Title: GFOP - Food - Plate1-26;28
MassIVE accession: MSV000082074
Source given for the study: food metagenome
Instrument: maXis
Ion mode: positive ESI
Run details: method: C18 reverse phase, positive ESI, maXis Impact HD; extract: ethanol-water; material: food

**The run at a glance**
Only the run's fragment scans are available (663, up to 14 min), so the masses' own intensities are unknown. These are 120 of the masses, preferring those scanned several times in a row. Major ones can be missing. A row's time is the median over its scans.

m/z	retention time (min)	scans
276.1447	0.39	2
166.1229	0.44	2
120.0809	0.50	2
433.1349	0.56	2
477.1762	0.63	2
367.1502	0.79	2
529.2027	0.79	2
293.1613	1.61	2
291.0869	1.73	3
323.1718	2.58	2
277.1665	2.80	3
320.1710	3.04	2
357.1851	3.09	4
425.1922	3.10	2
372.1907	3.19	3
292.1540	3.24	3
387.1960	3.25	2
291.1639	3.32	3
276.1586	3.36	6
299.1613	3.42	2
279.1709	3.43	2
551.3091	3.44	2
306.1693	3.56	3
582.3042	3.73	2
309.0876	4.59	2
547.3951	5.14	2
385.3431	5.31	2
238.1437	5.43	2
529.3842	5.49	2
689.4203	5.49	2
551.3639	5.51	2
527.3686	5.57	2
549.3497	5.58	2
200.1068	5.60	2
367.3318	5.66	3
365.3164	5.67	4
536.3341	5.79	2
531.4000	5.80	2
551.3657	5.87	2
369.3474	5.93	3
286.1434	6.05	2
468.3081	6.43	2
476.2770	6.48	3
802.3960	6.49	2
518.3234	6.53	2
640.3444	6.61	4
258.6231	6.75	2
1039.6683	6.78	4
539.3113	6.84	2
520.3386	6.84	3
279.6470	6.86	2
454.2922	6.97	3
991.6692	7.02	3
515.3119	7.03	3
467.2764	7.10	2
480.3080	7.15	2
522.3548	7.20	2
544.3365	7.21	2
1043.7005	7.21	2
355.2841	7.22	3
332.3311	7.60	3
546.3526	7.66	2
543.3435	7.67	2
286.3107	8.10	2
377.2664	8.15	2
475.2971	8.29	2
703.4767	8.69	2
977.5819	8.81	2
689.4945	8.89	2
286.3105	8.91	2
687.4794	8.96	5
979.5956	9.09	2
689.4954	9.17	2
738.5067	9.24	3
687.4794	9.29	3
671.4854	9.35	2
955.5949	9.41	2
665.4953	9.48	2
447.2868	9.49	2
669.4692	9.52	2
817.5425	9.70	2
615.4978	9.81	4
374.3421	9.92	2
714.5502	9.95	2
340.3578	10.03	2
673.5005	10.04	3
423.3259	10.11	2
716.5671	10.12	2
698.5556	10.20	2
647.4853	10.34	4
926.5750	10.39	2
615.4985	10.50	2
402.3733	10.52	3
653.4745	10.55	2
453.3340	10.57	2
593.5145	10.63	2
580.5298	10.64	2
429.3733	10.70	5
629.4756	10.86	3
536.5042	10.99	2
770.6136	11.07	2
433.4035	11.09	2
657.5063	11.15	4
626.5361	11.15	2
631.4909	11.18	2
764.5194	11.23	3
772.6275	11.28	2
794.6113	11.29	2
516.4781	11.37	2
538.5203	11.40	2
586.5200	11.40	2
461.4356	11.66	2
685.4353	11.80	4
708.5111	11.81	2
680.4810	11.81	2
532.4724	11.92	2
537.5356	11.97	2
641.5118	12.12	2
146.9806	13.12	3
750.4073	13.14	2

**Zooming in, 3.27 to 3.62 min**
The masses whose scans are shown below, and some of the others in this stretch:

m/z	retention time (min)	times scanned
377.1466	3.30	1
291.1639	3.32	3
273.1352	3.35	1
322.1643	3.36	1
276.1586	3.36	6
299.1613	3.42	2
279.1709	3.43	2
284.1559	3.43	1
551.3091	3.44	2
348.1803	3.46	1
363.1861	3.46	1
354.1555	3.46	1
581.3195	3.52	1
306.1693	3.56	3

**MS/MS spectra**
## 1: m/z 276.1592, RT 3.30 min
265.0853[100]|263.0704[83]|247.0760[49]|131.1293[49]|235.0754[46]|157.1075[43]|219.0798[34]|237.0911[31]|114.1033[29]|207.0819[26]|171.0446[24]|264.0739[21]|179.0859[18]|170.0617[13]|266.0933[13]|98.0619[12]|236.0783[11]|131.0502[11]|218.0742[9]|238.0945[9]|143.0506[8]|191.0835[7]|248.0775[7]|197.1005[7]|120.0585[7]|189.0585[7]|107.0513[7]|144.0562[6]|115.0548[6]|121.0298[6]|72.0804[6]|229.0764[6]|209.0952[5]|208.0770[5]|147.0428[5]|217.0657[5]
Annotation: Fragments with one fitting formula: 131.1293 C5H15N4+, 115.0548 C9H7+, 72.0804 C4H10N+.

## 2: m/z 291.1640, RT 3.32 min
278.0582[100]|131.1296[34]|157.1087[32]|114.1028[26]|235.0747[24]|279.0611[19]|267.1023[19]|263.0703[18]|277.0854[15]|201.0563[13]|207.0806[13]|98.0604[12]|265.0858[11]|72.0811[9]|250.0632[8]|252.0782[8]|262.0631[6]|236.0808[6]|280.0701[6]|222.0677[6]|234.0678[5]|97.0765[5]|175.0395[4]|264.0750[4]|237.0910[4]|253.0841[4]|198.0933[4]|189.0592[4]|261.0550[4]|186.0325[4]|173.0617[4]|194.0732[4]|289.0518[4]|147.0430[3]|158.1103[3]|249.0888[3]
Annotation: Fragments with one fitting formula: 131.1296 C5H15N4+, 72.0811 C4H10N+.

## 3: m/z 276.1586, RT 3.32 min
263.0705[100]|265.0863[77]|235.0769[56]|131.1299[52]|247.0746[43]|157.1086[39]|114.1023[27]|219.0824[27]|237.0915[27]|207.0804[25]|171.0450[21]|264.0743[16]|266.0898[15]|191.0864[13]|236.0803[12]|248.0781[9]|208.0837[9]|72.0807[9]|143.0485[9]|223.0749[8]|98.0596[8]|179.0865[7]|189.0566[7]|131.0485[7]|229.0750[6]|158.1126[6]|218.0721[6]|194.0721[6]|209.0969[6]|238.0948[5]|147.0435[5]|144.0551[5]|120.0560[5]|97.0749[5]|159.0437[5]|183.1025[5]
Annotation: Fragments with one fitting formula: 131.1299 C5H15N4+, 114.1023 C5H12N3+, 72.0807 C4H10N+.

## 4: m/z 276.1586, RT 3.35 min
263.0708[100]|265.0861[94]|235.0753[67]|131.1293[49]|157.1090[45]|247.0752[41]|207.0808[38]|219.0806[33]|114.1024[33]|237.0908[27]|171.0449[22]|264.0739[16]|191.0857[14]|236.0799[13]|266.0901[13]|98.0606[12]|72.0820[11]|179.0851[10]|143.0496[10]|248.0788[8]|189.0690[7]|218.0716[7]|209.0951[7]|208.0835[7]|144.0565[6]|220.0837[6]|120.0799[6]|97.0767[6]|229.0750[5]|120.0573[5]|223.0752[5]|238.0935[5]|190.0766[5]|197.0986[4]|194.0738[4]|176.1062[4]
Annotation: Fragments with one fitting formula: 131.1293 C5H15N4+, 120.0799 C8H10N+, 114.1024 C5H12N3+, 98.0606 C5H8NO+, 97.0767 C5H9N2+.

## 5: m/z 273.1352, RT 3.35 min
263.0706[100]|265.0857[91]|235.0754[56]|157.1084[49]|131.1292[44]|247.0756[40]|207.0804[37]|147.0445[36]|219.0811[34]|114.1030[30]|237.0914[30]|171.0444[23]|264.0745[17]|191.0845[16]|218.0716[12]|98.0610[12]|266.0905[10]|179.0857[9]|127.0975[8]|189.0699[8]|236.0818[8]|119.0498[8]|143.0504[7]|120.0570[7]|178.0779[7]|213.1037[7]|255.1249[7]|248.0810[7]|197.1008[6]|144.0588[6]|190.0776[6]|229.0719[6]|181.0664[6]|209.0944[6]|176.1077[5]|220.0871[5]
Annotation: Reads as metal adduct ion.

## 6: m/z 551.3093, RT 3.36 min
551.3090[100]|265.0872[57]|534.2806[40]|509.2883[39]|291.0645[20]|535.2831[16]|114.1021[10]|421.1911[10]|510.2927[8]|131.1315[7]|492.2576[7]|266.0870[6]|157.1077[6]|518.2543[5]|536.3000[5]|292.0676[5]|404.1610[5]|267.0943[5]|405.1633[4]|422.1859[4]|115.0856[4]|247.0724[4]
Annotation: [M+H]+ of C28H38N8O4; best candidate, uncertain: Hordatine A, NC(N)=NCCCCNC(=O)C=Cc1ccc2c(c1)C(C(=O)NCCCCN=C(N)N)C(c1ccc(O)cc1)O2. Class: 2-arylbenzofuran flavonoids.
Peak assignments: 551.3090 C28H39N8O4+ precursor; 534.2806 C28H36N7O4+ loss of NH3; 509.2883 C27H37N6O4+ loss of CH2N2; 492.2576 C25H32N8O3+•; 421.1911 C26H23N5O+•; 404.1610 C23H22N3O4+ loss of C5H17N5; 291.0645 C18H11O4+; 265.0872 C17H13O3+; 157.1077 C6H13N4O+; 114.1021 C5H12N3+
Candidates for C28H38N8O4 [M+H]+, with the chance of each: 0.66 Hordatine A, NC(N)=NCCCCNC(=O)C=Cc1ccc2c(c1)C(C(=O)NCCCCN=C(N)N)C(c1ccc(O)cc1)O2; 0.04 NNC=NCCCCNC(=O)C=Cc1ccc2c(c1)C(C(=O)NCCCCN=CNN)C(c1ccc(O)cc1)O2; 0.30 none of these

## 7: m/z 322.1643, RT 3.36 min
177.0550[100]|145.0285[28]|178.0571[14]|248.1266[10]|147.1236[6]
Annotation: The ion is C17H24NO5+.
Peak assignments: 177.0550 C10H9O3+ loss of C7H15NO2; 145.0285 C9H5O2+ loss of C8H19NO3

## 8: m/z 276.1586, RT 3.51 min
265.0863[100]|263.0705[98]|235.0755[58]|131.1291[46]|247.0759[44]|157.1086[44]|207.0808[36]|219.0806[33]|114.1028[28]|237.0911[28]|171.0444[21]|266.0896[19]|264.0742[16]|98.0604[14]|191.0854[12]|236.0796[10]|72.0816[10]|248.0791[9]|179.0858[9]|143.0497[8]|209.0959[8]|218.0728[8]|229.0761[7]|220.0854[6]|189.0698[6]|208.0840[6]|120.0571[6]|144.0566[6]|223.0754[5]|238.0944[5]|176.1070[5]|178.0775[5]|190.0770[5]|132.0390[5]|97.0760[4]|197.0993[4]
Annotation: Fragments with one fitting formula: 131.1291 C5H15N4+, 98.0604 C5H8NO+, 72.0816 C4H10N+.

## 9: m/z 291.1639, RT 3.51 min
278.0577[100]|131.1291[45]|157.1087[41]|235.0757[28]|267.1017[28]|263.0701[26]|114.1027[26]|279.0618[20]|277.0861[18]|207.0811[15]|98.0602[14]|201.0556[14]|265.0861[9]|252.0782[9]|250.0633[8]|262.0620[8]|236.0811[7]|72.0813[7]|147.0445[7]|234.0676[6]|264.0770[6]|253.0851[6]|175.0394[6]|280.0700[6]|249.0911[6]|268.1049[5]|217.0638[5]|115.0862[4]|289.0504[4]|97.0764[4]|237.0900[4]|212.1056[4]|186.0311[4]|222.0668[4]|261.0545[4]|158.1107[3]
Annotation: Fragments with one fitting formula: 131.1291 C5H15N4+, 72.0813 C4H10N+.

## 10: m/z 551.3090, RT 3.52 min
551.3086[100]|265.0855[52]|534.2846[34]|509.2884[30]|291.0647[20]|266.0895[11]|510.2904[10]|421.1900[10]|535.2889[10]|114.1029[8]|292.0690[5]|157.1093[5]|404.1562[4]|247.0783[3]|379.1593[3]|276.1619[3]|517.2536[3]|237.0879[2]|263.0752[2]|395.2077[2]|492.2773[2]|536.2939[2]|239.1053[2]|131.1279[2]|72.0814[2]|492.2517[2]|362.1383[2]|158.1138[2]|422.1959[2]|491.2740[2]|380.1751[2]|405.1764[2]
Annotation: [M+H]+ of C28H38N8O4; best candidate, uncertain: Hordatine A, NC(N)=NCCCCNC(=O)C=Cc1ccc2c(c1)C(C(=O)NCCCCN=C(N)N)C(c1ccc(O)cc1)O2. Class: 2-arylbenzofuran flavonoids.
Peak assignments: 551.3086 C28H39N8O4+ precursor; 534.2846 C28H36N7O4+ loss of NH3; 509.2884 C27H37N6O4+ loss of CH2N2; 421.1900 C26H23N5O+•; 395.2077 C22H27N4O3+ loss of C6H12N4O; 291.0647 C18H11O4+; 265.0855 C17H13O3+; 114.1029 C5H12N3+
Candidates for C28H38N8O4 [M+H]+, with the chance of each: 0.66 Hordatine A, NC(N)=NCCCCNC(=O)C=Cc1ccc2c(c1)C(C(=O)NCCCCN=C(N)N)C(c1ccc(O)cc1)O2; 0.04 NNC=NCCCCNC(=O)C=Cc1ccc2c(c1)C(C(=O)NCCCCN=CNN)C(c1ccc(O)cc1)O2; 0.30 none of these

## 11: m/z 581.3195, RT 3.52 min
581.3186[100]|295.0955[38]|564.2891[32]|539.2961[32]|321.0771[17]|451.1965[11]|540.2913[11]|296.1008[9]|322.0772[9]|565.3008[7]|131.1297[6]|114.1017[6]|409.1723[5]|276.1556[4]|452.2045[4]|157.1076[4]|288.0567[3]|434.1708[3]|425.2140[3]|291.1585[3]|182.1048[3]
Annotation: [M+H]+ of C29H40N8O5; a weak lead is Hordatine B, COc1cc(C=CC(=O)NCCCCNC(=N)N)cc2c1OC(c1ccc(O)cc1)C2C(=O)NCCCCNC(=N)N or something close to it. Class: 2-arylbenzofuran flavonoids.
Peak assignments: 581.3186 C29H41N8O5+ precursor; 565.3008 C29H39N7O5+•; 540.2913 C27H38N7O5+ loss of C2H3N; 539.2961 C28H39N6O5+ loss of CH2N2; 452.2045 C22H26N7O4+ loss of C7H15NO; 451.1965 C24H27N4O5+ loss of C5H14N4; 434.1708 C24H24N3O5+ loss of C5H17N5; 409.1723 C19H21N8O3+ loss of C10H20O2; 322.0772 C10H10N8O5+•; 321.0771 C19H13O5+; 291.1585 C17H23O4+; 157.1076 C6H13N4O+; 131.1297 C5H15N4+; 114.1017 C5H12N3+
Candidates for C29H40N8O5 [M+H]+, with the chance of each: 0.40 Hordatine B, COc1cc(C=CC(=O)NCCCCNC(=N)N)cc2c1OC(c1ccc(O)cc1)C2C(=O)NCCCCNC(=N)N; 0.08 COc1cc(C2Oc3ccc(C=CC(=O)NCCCCNC(=N)N)cc3C2C(=O)NCCCCNC(=N)N)ccc1O (in silico); 0.52 none of these

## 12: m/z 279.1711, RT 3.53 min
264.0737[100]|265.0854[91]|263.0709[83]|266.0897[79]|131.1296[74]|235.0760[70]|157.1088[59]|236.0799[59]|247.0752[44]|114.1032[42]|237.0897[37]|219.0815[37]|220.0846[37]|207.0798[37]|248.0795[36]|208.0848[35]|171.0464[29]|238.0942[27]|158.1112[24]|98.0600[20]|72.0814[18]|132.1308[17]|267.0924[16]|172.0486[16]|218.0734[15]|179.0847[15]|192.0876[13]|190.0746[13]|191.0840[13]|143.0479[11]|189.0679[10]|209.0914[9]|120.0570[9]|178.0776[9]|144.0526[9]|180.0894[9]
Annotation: Best ion formula, uncertain: C15H23N2O3+. This scan alone may not settle the call. Much of the strong signal is not assigned to this ion.

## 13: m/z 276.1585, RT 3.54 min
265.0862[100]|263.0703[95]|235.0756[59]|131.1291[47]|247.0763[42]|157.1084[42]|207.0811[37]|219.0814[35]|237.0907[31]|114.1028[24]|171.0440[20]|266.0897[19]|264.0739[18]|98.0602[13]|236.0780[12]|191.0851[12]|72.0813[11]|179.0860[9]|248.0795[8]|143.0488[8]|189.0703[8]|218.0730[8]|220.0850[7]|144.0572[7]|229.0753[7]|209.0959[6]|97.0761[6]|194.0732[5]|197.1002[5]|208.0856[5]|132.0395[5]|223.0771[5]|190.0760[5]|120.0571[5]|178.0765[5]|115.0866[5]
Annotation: Fragments with one fitting formula: 131.1291 C5H15N4+, 98.0602 C5H8NO+, 97.0761 C5H9N2+, 72.0813 C4H10N+.

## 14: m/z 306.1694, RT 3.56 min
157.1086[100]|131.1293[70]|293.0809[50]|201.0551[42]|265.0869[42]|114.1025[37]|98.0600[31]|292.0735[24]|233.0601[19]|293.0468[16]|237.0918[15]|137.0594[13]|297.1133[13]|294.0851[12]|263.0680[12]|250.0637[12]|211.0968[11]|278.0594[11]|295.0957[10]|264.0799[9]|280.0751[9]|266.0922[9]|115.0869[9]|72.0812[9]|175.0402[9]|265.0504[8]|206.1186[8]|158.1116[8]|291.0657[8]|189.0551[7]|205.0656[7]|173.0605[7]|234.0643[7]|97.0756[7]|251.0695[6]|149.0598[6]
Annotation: Best ion formula, uncertain: C15H25NNaO4+. This ion alone may not settle the call. Much of the strong signal is not assigned to this ion.

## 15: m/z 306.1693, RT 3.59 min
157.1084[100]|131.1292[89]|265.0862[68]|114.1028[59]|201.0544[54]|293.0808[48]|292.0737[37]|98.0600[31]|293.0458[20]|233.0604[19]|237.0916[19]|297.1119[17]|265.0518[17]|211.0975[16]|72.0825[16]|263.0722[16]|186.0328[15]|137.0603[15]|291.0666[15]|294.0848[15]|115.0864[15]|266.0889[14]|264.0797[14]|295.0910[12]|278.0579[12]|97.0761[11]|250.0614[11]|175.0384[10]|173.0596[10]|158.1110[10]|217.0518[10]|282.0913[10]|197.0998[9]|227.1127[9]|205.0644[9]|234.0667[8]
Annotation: Best ion formula, uncertain: C15H25NNaO4+. This ion alone may not settle the call. Much of the strong signal is not assigned to this ion.

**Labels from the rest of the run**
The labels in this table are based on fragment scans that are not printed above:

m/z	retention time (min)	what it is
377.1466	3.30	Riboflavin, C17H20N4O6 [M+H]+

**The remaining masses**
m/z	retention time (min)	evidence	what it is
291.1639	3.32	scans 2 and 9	unlabelled
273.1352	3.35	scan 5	probably a metal adduct ion
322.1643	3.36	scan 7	C17H24NO5+
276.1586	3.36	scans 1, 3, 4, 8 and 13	unlabelled
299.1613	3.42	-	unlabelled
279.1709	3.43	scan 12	tentatively C15H23N2O3+ (the spectrum may be mixed)
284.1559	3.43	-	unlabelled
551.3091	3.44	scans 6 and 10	tentatively Hordatine A, C28H38N8O4 [M+H]+
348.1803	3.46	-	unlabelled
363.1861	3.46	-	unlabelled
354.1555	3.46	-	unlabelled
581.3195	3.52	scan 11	tentatively Hordatine B or an isomer, C29H40N8O5 [M+H]+
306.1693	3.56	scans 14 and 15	tentatively C15H25NNaO4+ (the spectrum may be mixed)